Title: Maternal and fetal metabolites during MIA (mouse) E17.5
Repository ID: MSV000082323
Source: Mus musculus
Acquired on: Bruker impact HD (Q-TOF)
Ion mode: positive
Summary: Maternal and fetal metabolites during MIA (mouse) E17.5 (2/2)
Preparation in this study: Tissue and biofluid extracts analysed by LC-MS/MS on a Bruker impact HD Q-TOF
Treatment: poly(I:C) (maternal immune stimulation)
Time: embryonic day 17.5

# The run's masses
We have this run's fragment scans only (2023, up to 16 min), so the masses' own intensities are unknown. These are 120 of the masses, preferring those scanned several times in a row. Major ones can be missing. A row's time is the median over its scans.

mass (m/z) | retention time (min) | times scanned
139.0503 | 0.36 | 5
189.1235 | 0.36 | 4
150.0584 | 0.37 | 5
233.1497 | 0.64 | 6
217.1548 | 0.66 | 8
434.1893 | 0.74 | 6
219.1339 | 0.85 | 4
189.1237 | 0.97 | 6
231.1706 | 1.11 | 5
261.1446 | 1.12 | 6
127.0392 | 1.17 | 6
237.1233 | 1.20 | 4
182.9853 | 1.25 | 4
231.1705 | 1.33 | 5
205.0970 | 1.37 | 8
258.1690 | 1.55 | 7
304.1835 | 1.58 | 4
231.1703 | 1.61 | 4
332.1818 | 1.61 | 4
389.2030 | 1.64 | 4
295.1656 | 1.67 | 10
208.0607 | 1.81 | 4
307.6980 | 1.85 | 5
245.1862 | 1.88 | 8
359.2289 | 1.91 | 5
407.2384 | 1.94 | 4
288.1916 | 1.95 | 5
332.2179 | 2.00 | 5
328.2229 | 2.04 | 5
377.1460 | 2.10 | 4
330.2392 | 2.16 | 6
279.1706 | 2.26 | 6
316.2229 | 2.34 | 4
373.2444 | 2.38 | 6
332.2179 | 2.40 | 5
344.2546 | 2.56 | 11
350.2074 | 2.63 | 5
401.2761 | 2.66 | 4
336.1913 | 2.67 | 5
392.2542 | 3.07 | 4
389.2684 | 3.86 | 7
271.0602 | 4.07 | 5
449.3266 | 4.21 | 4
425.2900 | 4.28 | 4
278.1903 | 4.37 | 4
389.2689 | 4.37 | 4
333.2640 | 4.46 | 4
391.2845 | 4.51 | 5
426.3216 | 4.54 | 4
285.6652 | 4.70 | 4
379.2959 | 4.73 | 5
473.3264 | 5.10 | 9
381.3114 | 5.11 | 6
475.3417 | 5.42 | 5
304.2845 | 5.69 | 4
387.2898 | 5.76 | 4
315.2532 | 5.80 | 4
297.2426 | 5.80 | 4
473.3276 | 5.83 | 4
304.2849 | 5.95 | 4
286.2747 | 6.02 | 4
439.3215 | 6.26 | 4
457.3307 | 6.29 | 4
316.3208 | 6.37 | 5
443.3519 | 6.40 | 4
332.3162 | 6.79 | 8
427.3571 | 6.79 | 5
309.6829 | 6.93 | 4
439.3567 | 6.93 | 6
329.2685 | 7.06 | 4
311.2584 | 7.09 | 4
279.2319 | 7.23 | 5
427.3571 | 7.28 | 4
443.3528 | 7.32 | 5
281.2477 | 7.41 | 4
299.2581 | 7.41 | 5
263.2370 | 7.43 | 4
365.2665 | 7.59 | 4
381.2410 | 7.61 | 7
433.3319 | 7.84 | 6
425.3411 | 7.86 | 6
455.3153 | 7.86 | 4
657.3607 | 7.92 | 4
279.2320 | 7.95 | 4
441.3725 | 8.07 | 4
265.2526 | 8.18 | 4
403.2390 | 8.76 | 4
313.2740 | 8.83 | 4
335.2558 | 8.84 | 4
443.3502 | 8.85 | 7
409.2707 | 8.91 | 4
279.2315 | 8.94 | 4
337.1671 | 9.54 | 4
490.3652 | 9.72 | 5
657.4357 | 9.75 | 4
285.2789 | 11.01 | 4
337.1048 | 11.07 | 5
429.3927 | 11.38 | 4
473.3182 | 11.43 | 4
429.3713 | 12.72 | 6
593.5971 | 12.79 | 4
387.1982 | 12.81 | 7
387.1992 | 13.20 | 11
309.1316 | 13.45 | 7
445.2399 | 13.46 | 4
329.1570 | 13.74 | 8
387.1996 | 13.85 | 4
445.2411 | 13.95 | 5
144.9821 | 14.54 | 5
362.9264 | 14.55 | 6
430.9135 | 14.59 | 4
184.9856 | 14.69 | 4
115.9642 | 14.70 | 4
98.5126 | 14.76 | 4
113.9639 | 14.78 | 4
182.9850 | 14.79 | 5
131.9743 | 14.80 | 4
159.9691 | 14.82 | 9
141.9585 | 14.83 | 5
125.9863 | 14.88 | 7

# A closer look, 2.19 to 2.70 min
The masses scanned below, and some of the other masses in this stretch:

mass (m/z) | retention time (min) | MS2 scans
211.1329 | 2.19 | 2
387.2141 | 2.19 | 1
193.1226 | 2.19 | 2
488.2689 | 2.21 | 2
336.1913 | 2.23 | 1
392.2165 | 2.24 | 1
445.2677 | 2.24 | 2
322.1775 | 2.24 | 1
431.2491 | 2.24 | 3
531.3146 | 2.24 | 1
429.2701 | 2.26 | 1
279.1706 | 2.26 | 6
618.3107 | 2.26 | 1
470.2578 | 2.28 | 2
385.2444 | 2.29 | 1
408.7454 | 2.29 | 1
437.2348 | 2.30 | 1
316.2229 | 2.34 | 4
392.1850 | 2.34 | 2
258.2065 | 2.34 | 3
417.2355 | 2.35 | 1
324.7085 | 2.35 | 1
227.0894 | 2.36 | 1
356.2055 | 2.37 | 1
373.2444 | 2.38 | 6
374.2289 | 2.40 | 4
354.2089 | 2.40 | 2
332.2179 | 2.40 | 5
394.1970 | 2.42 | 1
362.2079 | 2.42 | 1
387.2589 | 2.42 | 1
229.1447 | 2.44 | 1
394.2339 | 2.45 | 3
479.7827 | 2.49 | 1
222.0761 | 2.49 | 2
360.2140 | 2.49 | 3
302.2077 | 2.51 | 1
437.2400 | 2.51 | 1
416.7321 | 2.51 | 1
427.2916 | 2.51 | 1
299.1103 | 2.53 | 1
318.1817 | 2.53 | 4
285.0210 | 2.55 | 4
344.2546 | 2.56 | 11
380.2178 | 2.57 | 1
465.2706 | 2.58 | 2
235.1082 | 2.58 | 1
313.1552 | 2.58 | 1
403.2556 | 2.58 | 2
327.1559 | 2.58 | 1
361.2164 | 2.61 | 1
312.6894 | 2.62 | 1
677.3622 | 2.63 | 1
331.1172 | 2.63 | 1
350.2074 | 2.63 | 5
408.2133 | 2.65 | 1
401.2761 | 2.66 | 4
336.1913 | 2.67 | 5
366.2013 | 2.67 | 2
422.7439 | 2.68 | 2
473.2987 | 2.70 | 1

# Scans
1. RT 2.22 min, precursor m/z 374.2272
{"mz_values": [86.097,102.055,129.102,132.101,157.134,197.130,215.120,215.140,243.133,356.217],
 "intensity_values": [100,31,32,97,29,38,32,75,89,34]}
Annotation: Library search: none. Formula candidates: C17H32N3O6+, score 0.21. Mass differences fit H2O to 356.217. Fragments with one fitting formula: 102.055 C4H8NO2+, 86.097 C5H12N+.

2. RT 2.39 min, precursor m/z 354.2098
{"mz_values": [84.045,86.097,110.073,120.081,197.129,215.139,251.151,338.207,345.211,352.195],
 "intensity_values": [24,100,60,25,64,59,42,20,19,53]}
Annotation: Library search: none. No formula scored well. Fragments with one fitting formula: 120.081 C8H10N+, 86.097 C5H12N+, 84.045 C4H6NO+.

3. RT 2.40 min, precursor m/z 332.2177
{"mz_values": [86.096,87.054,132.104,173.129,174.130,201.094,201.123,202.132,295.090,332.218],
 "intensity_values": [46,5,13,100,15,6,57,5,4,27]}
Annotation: Likely formula C15H29N3O5 ([M+H]+, ion C15H30N3O5+). Estimated probability 0.96.
Possible structures for C15H29N3O5 [M+H]+ (probability):
Ser-Leu-Leu, CC(C)CC(NC(=O)C(CC(C)C)NC(=O)C(N)CO)C(=O)O: 0.23
Ser-Leu-Ile, CCC(C)C(NC(=O)C(CC(C)C)NC(=O)C(N)CO)C(=O)O: 0.09
Ser-Ile-Leu, CCC(C)C(NC(=O)C(N)CO)C(=O)NC(CC(C)C)C(=O)O: 0.07
Ser-Ile-Ile, CCC(C)C(NC(=O)C(NC(=O)C(N)CO)C(C)CC)C(=O)O: 0.05
something else: 0.56
Peaks:
86.096 C5H12N+
87.054 C3H7N2O+
173.129 C8H17N2O2+
201.123 C9H17N2O3+
332.218 precursor

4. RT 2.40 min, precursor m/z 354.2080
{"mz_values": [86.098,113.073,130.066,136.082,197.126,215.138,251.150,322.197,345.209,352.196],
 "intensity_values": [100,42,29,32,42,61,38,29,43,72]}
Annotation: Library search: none. No formula scored well. Fragments with one fitting formula: 130.066 C9H8N+, 86.098 C5H12N+.

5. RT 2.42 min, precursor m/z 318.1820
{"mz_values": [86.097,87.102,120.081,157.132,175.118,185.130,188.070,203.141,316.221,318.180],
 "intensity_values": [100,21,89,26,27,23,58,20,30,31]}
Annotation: Ion formula probably C17H24N3O3+. Estimated probability 0.58.
Peaks:
86.097 C5H12N+
120.081 C8H10N+
185.130 C9H17N2O2+
188.070 C11H10NO2+
318.180 precursor

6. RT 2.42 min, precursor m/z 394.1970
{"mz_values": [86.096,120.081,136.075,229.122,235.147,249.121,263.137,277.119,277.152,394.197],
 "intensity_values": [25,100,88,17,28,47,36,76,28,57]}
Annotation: Likely formula C19H27N3O6 ([M+H]+, ion C19H28N3O6+). Estimated probability 0.92.
Peaks:
86.096 C5H12N+
120.081 C8H10N+
136.075 C8H10NO+
229.122 C15H17O2+
235.147 C18H19+
277.119 C14H17N2O4+
394.197 precursor

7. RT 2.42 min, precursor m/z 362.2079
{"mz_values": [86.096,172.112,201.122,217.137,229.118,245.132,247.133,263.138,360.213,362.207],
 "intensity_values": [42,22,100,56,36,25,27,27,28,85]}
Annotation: Ion formula probably C19H28N3O4+. The call may need more than this one scan. Estimated probability 0.71.
Possible structures for C19H27N3O4 [M+H]+ (probability):
Val-Phe-Pro, CC(C)C(N)C(=O)NC(Cc1ccccc1)C(=O)N1CCCC1C(=O)O: 0.35
something else: 0.65
Peaks:
86.096 C5H12N+
172.112 C12H14N+
201.122 C9H17N2O3+
229.118 C10H17N2O4+
247.133 C15H19O3+
263.138 C14H19N2O3+
362.207 precursor

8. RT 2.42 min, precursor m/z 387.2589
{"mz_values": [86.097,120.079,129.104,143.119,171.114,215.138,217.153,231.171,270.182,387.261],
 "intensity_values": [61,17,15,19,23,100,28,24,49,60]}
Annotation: Likely formula C18H34N4O5 ([M+H]+, ion C18H35N4O5+). Estimated probability 0.89.
Peaks:
86.097 C5H12N+
143.119 C7H15N2O+
171.114 C8H15N2O2+
215.138 C10H19N2O3+
217.153 C10H21N2O3+
231.171 C11H23N2O3+
270.182 C13H24N3O3+
387.261 precursor

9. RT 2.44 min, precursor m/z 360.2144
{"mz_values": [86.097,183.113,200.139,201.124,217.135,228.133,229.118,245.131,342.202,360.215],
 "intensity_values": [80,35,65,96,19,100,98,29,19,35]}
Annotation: Likely formula C16H29N3O6 ([M+H]+, ion C16H30N3O6+). A better scan would help confirm this. Estimated probability 0.76.
Possible structures for C16H29N3O6 [M+H]+ (probability):
Leu-Asp-Leu, CC(C)CC(N)C(=O)NC(CC(=O)O)C(=O)NC(CC(C)C)C(=O)O: 0.07
Asp-Ile-Leu, CCC(C)C(NC(=O)C(N)CC(=O)O)C(=O)NC(CC(C)C)C(=O)O: 0.06
Asp-Leu-Leu, CC(C)CC(NC(=O)C(CC(C)C)NC(=O)C(N)CC(=O)O)C(=O)O: 0.05
Asp-Ile-Ile, CCC(C)C(NC(=O)C(NC(=O)C(N)CC(=O)O)C(C)CC)C(=O)O: 0.05
Leu-Asp-Ile, CCC(C)C(NC(=O)C(CC(=O)O)NC(=O)C(N)CC(C)C)C(=O)O: 0.04
something else: 0.73
Peaks:
86.097 C5H12N+
183.113 C9H15N2O2+
200.139 C9H18N3O2+
201.124 C9H17N2O3+
217.135 C13H17N2O+
228.133 C10H18N3O3+
229.118 C10H17N2O4+
342.202 C16H28N3O5+
360.215 precursor

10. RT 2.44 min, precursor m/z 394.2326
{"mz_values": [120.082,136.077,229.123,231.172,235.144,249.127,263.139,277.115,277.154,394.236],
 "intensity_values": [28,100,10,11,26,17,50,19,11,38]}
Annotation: Likely formula C20H31N3O5 ([M+H]+, ion C20H32N3O5+). Estimated probability 0.95.
Peaks:
136.077 C8H10NO+
229.123 C15H17O2+
231.172 C11H23N2O3+
235.144 C13H19N2O2+
249.127 C18H17O+
263.139 C14H19N2O3+
277.154 C15H21N2O3+
394.236 precursor

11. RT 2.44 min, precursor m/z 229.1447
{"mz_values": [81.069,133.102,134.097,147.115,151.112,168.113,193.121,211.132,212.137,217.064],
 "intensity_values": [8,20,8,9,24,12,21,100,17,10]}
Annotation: Ion formula probably C12H21O4+. Estimated probability 0.83.
Peaks:
81.069 C6H9+
133.102 C10H13+
151.112 C10H15O+
193.121 C12H17O2+
211.132 C12H19O3+

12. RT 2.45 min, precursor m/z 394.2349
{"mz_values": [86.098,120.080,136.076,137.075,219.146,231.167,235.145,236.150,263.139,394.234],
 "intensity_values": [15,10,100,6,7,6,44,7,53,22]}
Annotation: Likely formula C20H31N3O5 ([M+H]+, ion C20H32N3O5+). Estimated probability 0.92.
Possible structures for C20H31N3O5 [M+H]+ (probability):
Tyr-Val-Leu, CC(C)CC(NC(=O)C(NC(=O)C(N)Cc1ccc(O)cc1)C(C)C)C(=O)O: 0.11
Tyr-Val-Ile, CCC(C)C(NC(=O)C(NC(=O)C(N)Cc1ccc(O)cc1)C(C)C)C(=O)O: 0.07
something else: 0.82
Peaks:
86.098 C5H12N+
120.080 C8H10N+
136.076 C8H10NO+
235.145 C13H19N2O2+
263.139 C14H19N2O3+
394.234 precursor

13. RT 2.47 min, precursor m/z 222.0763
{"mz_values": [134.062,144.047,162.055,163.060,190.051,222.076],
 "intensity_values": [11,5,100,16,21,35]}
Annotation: Likely formula C11H11NO4 ([M+H]+, ion C11H12NO4+). A better scan would help confirm this. Estimated probability 0.86.
Possible structures for C11H11NO4 [M+H]+ (probability):
Methyl 5-hydroxyoxindole-3-acetate, COC(=O)CC1C(=O)Nc2ccc(O)cc21: 0.10
something else: 0.90
Peaks:
134.062 C8H8NO+
162.055 C9H8NO2+
190.051 C10H8NO3+
222.076 precursor

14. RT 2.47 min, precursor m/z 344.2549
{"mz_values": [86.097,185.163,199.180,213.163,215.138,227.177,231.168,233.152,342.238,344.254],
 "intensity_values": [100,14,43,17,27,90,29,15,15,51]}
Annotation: [M+H]+ of C17H33N3O4; a weak lead is Leu-Ile-Val, CCC(C)C(NC(=O)C(N)CC(C)C)C(=O)NC(C(=O)O)C(C)C or something close to it. Estimated probability 0.51.
Peaks:
86.097 C5H12N+
199.180 C11H23N2O+
213.163 C16H21+
215.138 C10H19N2O3+
227.177 C12H23N2O2+
233.152 C10H21N2O4+
344.254 precursor

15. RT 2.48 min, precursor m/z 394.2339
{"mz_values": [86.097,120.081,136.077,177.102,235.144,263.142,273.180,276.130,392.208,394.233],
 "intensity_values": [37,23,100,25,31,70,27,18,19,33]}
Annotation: Ion formula probably C20H32N3O5+. Estimated probability 0.66.
Possible structures for C20H31N3O5 [M+H]+ (probability):
Tyr-Val-Leu, CC(C)CC(NC(=O)C(NC(=O)C(N)Cc1ccc(O)cc1)C(C)C)C(=O)O: 0.18
Tyr-Val-Ile, CCC(C)C(NC(=O)C(NC(=O)C(N)Cc1ccc(O)cc1)C(C)C)C(=O)O: 0.07
Tyr-Leu-Val, CC(C)CC(NC(=O)C(N)Cc1ccc(O)cc1)C(=O)NC(C(=O)O)C(C)C: 0.05
something else: 0.70
Peaks:
86.097 C5H12N+
120.081 C8H10N+
136.077 C8H10NO+
177.102 C10H13N2O+
235.144 C13H19N2O2+
273.180 C13H25N2O4+
394.233 precursor

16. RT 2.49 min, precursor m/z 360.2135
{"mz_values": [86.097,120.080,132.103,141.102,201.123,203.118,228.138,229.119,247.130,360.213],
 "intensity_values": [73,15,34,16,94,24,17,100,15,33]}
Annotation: Likely formula C16H29N3O6 ([M+H]+, ion C16H30N3O6+). Estimated probability 0.77.
Possible structures for C16H29N3O6 [M+H]+ (probability):
Leu-Asp-Leu, CC(C)CC(N)C(=O)NC(CC(=O)O)C(=O)NC(CC(C)C)C(=O)O: 0.14
Asp-Ile-Leu, CCC(C)C(NC(=O)C(N)CC(=O)O)C(=O)NC(CC(C)C)C(=O)O: 0.08
Leu-Asp-Ile, CCC(C)C(NC(=O)C(CC(=O)O)NC(=O)C(N)CC(C)C)C(=O)O: 0.07
Asp-Ile-Ile, CCC(C)C(NC(=O)C(NC(=O)C(N)CC(=O)O)C(C)CC)C(=O)O: 0.05
Ile-Asp-Leu, CCC(C)C(N)C(=O)NC(CC(=O)O)C(=O)NC(CC(C)C)C(=O)O: 0.04
something else: 0.62
Peaks:
86.097 C5H12N+
120.080 C8H10N+
132.103 C6H14NO2+
141.102 C7H13N2O+
201.123 C9H17N2O3+
228.138 C15H18NO+
229.119 C10H17N2O4+
247.130 C10H19N2O5+
360.213 precursor

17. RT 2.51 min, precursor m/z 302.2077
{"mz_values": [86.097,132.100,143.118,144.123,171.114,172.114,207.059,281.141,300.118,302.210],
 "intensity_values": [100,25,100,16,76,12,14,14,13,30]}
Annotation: Ion formula probably C14H28N3O4+. Estimated probability 0.60.
Possible structures for C14H27N3O4 [M+H]+ (probability):
Gly-Ile-Leu, CCC(C)C(NC(=O)CN)C(=O)NC(CC(C)C)C(=O)O: 0.12
Gly-Leu-Ile, CCC(C)C(NC(=O)C(CC(C)C)NC(=O)CN)C(=O)O: 0.08
Gly-Ile-Ile, CCC(C)C(NC(=O)C(NC(=O)CN)C(C)CC)C(=O)O: 0.07
Gly-Leu-Leu, CC(C)CC(NC(=O)C(CC(C)C)NC(=O)CN)C(=O)O: 0.07
CC(C)CC(N)C(=O)NCC(=O)NC(CC(C)C)C(=O)O: 0.06
something else: 0.60
Peaks:
86.097 C5H12N+
143.118 C7H15N2O+
171.114 C8H15N2O2+
302.210 precursor

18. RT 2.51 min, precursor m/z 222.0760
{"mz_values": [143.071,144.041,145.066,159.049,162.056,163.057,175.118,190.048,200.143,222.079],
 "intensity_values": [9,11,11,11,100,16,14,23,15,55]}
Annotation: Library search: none. Formula candidates: C11H12NO4+, score 0.64. The first would be C11H11NO4 as [M+H]+. If C11H12NO4+: assigned product ions: 162.056 C9H8NO2+, 145.066 C10H9O+. Mass differences fit C2H4O2 to 162.056.

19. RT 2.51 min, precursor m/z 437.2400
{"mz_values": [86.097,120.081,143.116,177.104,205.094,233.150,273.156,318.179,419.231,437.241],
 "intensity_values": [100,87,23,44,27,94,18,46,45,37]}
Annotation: Ion formula probably C21H33N4O6+. Estimated probability 0.63.
Peaks:
86.097 C5H12N+
120.081 C8H10N+
177.104 C10H13N2O+
205.094 C6H13N4O4+
233.150 C10H21N2O4+
273.156 C11H21N4O4+
419.231 C21H31N4O5+
437.241 precursor

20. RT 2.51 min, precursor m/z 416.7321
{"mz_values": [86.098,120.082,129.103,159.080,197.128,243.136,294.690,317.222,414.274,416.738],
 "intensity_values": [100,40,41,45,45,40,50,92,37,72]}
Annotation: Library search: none. No formula scored well. Fragments with one fitting formula: 120.082 C8H10N+, 86.098 C5H12N+.

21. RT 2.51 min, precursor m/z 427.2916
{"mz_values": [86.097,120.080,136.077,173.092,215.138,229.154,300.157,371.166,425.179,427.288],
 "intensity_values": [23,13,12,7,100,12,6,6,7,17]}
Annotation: Ion formula probably C21H39N4O5+. Estimated probability 0.50.
Possible structures for C21H38N4O5 [M+H]+ (probability):
CC(C)CC(NC(=O)C(N)C(C)C)C(=O)N1CCCC1C(=O)NC(C(=O)O)C(C)C: 0.16
something else: 0.84
Peaks:
86.097 C5H12N+
120.080 C8H10N+
173.092 C7H13N2O3+
215.138 C10H19N2O3+
229.154 C11H21N2O3+
300.157 C13H22N3O5+
427.288 precursor

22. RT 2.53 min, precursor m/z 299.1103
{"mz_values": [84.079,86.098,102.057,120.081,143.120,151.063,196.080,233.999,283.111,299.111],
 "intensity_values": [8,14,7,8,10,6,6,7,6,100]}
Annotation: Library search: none. No formula scored well. Fragments with one fitting formula: 120.081 C8H10N+, 86.098 C5H12N+.

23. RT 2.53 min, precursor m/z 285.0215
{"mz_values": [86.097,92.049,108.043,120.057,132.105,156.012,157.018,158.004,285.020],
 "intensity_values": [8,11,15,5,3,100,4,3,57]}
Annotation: [M+H]+ of C10H9ClN4O2S; best candidate, uncertain: Sulfachloropyridazine, Nc1ccc(S(=O)(=O)Nc2ccc(Cl)nn2)cc1. Estimated probability 0.56.
Possible structures for C10H9ClN4O2S [M+H]+ (probability):
Sulfachloropyridazine, Nc1ccc(S(=O)(=O)Nc2ccc(Cl)nn2)cc1: 0.56
Sulfaclozine, Nc1ccc(S(=O)(=O)Nc2cncc(Cl)n2)cc1: 0.04
something else: 0.40
Peaks:
92.049 C6H6N+
156.012 C6H6NO2S+
285.020 precursor

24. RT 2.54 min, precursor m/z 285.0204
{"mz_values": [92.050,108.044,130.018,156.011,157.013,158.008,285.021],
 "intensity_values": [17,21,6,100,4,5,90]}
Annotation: [M+H]+ of C10H9ClN4O2S; best candidate, uncertain: Sulfachloropyridazine, Nc1ccc(S(=O)(=O)Nc2ccc(Cl)nn2)cc1. Estimated probability 0.57.
Possible structures for C10H9ClN4O2S [M+H]+ (probability):
Sulfachloropyridazine, Nc1ccc(S(=O)(=O)Nc2ccc(Cl)nn2)cc1: 0.57
Sulfaclozine, Nc1ccc(S(=O)(=O)Nc2cncc(Cl)n2)cc1: 0.04
something else: 0.39
Peaks:
92.050 C6H6N+
108.044 C6H6NO+
156.011 C6H6NO2S+
285.021 precursor

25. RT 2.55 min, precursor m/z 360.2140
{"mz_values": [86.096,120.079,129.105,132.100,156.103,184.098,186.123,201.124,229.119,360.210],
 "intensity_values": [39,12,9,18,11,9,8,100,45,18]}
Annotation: Ion formula probably C16H30N3O6+. A better scan would help confirm this. Estimated probability 0.73.
Possible structures for C16H29N3O6 [M+H]+ (probability):
Leu-Asp-Leu, CC(C)CC(N)C(=O)NC(CC(=O)O)C(=O)NC(CC(C)C)C(=O)O: 0.06
Asp-Ile-Leu, CCC(C)C(NC(=O)C(N)CC(=O)O)C(=O)NC(CC(C)C)C(=O)O: 0.06
Asp-Leu-Leu, CC(C)CC(NC(=O)C(CC(C)C)NC(=O)C(N)CC(=O)O)C(=O)O: 0.05
Asp-Ile-Ile, CCC(C)C(NC(=O)C(NC(=O)C(N)CC(=O)O)C(C)CC)C(=O)O: 0.05
Leu-Asp-Ile, CCC(C)C(NC(=O)C(CC(=O)O)NC(=O)C(N)CC(C)C)C(=O)O: 0.04
something else: 0.74
Peaks:
86.096 C5H12N+
156.103 C8H14NO2+
184.098 C9H14NO3+
186.123 C8H16N3O2+
201.124 C9H17N2O3+
229.119 C10H17N2O4+
360.210 precursor

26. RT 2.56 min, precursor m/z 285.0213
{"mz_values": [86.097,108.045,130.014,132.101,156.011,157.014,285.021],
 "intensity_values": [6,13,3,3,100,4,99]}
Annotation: [M+H]+ of C10H9ClN4O2S; best candidate, uncertain: Sulfachloropyridazine, Nc1ccc(S(=O)(=O)Nc2ccc(Cl)nn2)cc1. A better scan would help confirm this. Estimated probability 0.51.
Possible structures for C10H9ClN4O2S [M+H]+ (probability):
Sulfachloropyridazine, Nc1ccc(S(=O)(=O)Nc2ccc(Cl)nn2)cc1: 0.51
Sulfaclozine, Nc1ccc(S(=O)(=O)Nc2cncc(Cl)n2)cc1: 0.30
something else: 0.19
Peaks:
108.045 C6H6NO+
156.011 C6H6NO2S+
285.021 precursor

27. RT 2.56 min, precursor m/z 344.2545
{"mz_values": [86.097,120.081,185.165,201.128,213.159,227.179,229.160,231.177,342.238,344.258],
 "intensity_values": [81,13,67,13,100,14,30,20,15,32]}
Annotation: Likely formula C17H33N3O4 ([M+H]+, ion C17H34N3O4+). Estimated probability 0.80.
Possible structures for C17H33N3O4 [M+H]+ (probability):
Ile-Val-Ile, CCC(C)C(N)C(=O)NC(C(=O)NC(C(=O)O)C(C)CC)C(C)C: 0.14
Leu-Val-Leu, CC(C)CC(N)C(=O)NC(C(=O)NC(CC(C)C)C(=O)O)C(C)C: 0.07
Leu-Val-Ile, CCC(C)C(NC(=O)C(NC(=O)C(N)CC(C)C)C(C)C)C(=O)O: 0.06
Val-Ile-Ile, CCC(C)C(NC(=O)C(NC(=O)C(N)C(C)C)C(C)CC)C(=O)O: 0.05
Val-Ile-Leu, CCC(C)C(NC(=O)C(N)C(C)C)C(=O)NC(CC(C)C)C(=O)O: 0.05
something else: 0.63
Peaks:
86.097 C5H12N+
120.081 C8H10N+
185.165 C10H21N2O+
201.128 C14H17O+
213.159 C11H21N2O2+
229.160 C16H21O+
344.258 precursor

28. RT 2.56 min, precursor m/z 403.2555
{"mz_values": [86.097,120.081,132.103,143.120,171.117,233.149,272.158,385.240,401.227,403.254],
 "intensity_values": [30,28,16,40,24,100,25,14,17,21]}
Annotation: Likely formula C18H34N4O6 ([M+H]+, ion C18H35N4O6+). Estimated probability 0.94.
Peaks:
86.097 C5H12N+
120.081 C8H10N+
132.103 C6H14NO2+
171.117 C13H15+
233.149 C10H21N2O4+
403.254 precursor

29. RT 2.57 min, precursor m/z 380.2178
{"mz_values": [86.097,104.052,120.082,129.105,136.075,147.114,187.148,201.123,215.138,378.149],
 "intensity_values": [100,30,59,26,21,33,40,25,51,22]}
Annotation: Ion formula probably C19H30N3O5+. Estimated probability 0.58.
Possible structures for C19H29N3O5 [M+H]+ (probability):
Leu-Thr-Phe, CC(C)CC(N)C(=O)NC(C(=O)NC(Cc1ccccc1)C(=O)O)C(C)O: 0.04
Ile-Thr-Phe, CCC(C)C(N)C(=O)NC(C(=O)NC(Cc1ccccc1)C(=O)O)C(C)O: 0.04
Leu-Phe-Thr, CC(C)CC(N)C(=O)NC(Cc1ccccc1)C(=O)NC(C(=O)O)C(C)O: 0.04
Thr-Ile-Phe, CCC(C)C(NC(=O)C(N)C(C)O)C(=O)NC(Cc1ccccc1)C(=O)O: 0.03
something else: 0.85
Peaks:
86.097 C5H12N+
120.082 C8H10N+
136.075 C8H10NO+
147.114 C6H15N2O2+
187.148 C14H19+
201.123 C9H17N2O3+
215.138 C10H19N2O3+

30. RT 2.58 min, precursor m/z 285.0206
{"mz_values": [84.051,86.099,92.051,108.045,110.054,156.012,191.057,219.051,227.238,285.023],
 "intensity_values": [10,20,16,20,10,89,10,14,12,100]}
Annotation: [M+H]+ of C10H9ClN4O2S; best candidate, uncertain: Sulfachloropyridazine, Nc1ccc(S(=O)(=O)Nc2ccc(Cl)nn2)cc1. Estimated probability 0.61.
Possible structures for C10H9ClN4O2S [M+H]+ (probability):
Sulfachloropyridazine, Nc1ccc(S(=O)(=O)Nc2ccc(Cl)nn2)cc1: 0.61
Sulfaclozine, Nc1ccc(S(=O)(=O)Nc2cncc(Cl)n2)cc1: 0.23
something else: 0.16
Peaks:
92.051 C6H6N+
108.045 C6H6NO+
156.012 C6H6NO2S+
191.057 C8H7N4O2+
285.023 precursor

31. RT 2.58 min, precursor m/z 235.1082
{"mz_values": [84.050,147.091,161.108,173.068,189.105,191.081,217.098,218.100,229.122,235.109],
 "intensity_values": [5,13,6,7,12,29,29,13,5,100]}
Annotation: Likely formula C12H14N2O3 ([M+H]+, ion C12H15N2O3+).

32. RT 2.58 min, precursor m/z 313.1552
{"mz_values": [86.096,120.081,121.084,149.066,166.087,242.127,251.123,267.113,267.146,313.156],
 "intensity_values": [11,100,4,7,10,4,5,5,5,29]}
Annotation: [M+H]+ of C18H20N2O3; probably Phe-Phe, NC(Cc1ccccc1)C(=O)NC(Cc1ccccc1)C(=O)O or a near isomer. A better scan would help confirm this. Estimated probability 0.74.
Peaks:
86.096 C5H12N+
120.081 C8H10N+
166.087 C9H12NO2+
267.113 C16H15N2O2+
313.156 precursor

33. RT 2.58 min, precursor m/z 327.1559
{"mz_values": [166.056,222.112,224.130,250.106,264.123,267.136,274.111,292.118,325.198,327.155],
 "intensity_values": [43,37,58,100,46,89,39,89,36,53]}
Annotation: Ion formula probably C15H23N2O6+. A better scan would help confirm this. Estimated probability 0.76.
Peaks:
222.112 C12H16NO3+
224.130 C12H18NO3+
250.106 C13H16NO4+
264.123 C14H18NO4+
267.136 C13H19N2O4+
292.118 C15H18NO5+
327.155 precursor

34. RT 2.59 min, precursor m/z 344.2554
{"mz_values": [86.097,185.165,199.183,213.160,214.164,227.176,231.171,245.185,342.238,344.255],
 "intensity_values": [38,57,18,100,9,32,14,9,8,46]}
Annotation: [M+H]+ of C17H33N3O4; a weak lead is Ile-Val-Leu, CCC(C)C(N)C(=O)NC(C(=O)NC(CC(C)C)C(=O)O)C(C)C or something close to it. Estimated probability 0.51. Likely class: Polypeptides.
Peaks:
86.097 C5H12N+
185.165 C10H21N2O+
213.160 C11H21N2O2+
227.176 C12H23N2O2+
231.171 C11H23N2O3+
245.185 C12H25N2O3+
344.255 precursor

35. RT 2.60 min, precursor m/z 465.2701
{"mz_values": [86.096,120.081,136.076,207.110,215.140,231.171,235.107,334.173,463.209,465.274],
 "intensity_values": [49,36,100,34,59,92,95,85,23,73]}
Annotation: Likely formula C23H36N4O6 ([M+H]+, ion C23H37N4O6+). A better scan would help confirm this. Estimated probability 0.92.
Peaks:
86.096 C5H12N+
120.081 C8H10N+
136.076 C8H10NO+
215.140 C10H19N2O3+
231.171 C11H23N2O3+
235.107 C12H15N2O3+
465.274 precursor

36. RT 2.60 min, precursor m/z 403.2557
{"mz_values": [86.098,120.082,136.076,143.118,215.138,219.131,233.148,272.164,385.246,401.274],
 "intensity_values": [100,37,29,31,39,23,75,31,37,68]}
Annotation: Ion formula probably C18H35N4O6+.

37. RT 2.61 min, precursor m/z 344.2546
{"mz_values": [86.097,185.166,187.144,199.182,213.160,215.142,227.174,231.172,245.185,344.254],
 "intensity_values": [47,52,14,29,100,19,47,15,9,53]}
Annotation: [M+H]+ of C17H33N3O4; a weak lead is Ile-Val-Leu, CCC(C)C(N)C(=O)NC(C(=O)NC(CC(C)C)C(=O)O)C(C)C or something close to it. Estimated probability 0.50.
Peaks:
86.097 C5H12N+
185.166 C10H21N2O+
187.144 C9H19N2O2+
199.182 C11H23N2O+
213.160 C11H21N2O2+
215.142 C15H19O+
227.174 C12H23N2O2+
231.172 C11H23N2O3+
245.185 C12H25N2O3+
344.254 precursor

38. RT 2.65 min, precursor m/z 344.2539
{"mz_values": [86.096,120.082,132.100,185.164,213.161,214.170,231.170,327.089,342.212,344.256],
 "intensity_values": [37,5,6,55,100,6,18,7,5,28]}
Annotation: Likely formula C17H33N3O4 ([M+H]+, ion C17H34N3O4+). Estimated probability 0.94.
Peaks:
86.096 C5H12N+
120.082 C8H10N+
185.164 C10H21N2O+
213.161 C11H21N2O2+
231.170 C11H23N2O3+
344.256 precursor

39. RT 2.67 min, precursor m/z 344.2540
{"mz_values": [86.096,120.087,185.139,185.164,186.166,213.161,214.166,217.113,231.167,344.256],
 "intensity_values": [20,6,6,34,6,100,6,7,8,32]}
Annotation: Likely formula C17H33N3O4 ([M+H]+, ion C17H34N3O4+). A better scan would help confirm this. Estimated probability 0.73.
Possible structures for C17H33N3O4 [M+H]+ (probability):
Ile-Val-Ile, CCC(C)C(N)C(=O)NC(C(=O)NC(C(=O)O)C(C)CC)C(C)C: 0.11
Leu-Val-Leu, CC(C)CC(N)C(=O)NC(C(=O)NC(CC(C)C)C(=O)O)C(C)C: 0.05
Leu-Val-Ile, CCC(C)C(NC(=O)C(NC(=O)C(N)CC(C)C)C(C)C)C(=O)O: 0.05
Val-Ile-Ile, CCC(C)C(NC(=O)C(NC(=O)C(N)C(C)C)C(C)CC)C(=O)O: 0.04
Val-Ile-Leu, CCC(C)C(NC(=O)C(N)C(C)C)C(=O)NC(CC(C)C)C(=O)O: 0.04
something else: 0.71
Peaks:
86.096 C5H12N+
185.164 C10H21N2O+
213.161 C11H21N2O2+
344.256 precursor

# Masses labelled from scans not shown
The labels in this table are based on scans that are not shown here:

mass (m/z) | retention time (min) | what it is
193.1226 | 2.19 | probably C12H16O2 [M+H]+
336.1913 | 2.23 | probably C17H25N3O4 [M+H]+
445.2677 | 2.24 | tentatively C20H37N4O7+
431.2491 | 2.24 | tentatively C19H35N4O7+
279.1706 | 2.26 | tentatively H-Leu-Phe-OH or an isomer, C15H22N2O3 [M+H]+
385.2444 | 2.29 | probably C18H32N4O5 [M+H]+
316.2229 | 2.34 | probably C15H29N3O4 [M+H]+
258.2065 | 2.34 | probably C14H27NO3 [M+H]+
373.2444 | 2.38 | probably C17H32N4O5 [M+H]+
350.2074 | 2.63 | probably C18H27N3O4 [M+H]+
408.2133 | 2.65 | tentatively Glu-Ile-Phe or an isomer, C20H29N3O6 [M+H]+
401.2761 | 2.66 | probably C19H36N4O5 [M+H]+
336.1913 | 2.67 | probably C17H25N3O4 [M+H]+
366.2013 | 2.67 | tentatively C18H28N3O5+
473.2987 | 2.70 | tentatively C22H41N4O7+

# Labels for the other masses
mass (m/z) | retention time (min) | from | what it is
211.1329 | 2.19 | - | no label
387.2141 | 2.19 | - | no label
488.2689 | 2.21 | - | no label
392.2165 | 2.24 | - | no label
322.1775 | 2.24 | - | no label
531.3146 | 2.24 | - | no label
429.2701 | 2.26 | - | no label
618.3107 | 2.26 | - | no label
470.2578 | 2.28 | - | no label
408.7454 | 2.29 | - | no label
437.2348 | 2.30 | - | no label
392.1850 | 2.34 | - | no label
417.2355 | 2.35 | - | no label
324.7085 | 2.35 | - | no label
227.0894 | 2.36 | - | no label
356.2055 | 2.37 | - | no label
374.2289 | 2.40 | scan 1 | no label
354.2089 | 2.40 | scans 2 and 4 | no label
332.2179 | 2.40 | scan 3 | probably C15H29N3O5 [M+H]+
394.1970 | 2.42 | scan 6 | probably C19H27N3O6 [M+H]+
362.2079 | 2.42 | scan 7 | tentatively C19H28N3O4+
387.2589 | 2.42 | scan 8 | probably C18H34N4O5 [M+H]+
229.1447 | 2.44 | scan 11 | tentatively C12H21O4+
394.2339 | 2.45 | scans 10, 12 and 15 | probably C20H31N3O5 [M+H]+
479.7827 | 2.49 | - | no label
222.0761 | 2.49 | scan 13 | probably C11H11NO4 [M+H]+
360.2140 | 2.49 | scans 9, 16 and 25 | probably C16H29N3O6 [M+H]+
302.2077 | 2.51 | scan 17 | tentatively C14H28N3O4+
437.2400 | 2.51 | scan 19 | tentatively C21H33N4O6+
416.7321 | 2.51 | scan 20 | no label
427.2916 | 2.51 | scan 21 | tentatively C21H39N4O5+
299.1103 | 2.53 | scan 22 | no label
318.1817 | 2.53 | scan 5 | tentatively C17H24N3O3+
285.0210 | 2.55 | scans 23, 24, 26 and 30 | tentatively Sulfachloropyridazine, C10H9ClN4O2S [M+H]+, often an added standard
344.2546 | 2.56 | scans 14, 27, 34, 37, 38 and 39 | tentatively Leu-Ile-Val or an isomer, C17H33N3O4 [M+H]+
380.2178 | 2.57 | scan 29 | tentatively C19H30N3O5+
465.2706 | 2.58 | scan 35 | probably C23H36N4O6 [M+H]+
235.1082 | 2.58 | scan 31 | probably C12H14N2O3 [M+H]+
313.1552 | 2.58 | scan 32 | likely Phe-Phe or an isomer, C18H20N2O3 [M+H]+
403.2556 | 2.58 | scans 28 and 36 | probably C18H34N4O6 [M+H]+
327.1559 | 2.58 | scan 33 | tentatively C15H23N2O6+
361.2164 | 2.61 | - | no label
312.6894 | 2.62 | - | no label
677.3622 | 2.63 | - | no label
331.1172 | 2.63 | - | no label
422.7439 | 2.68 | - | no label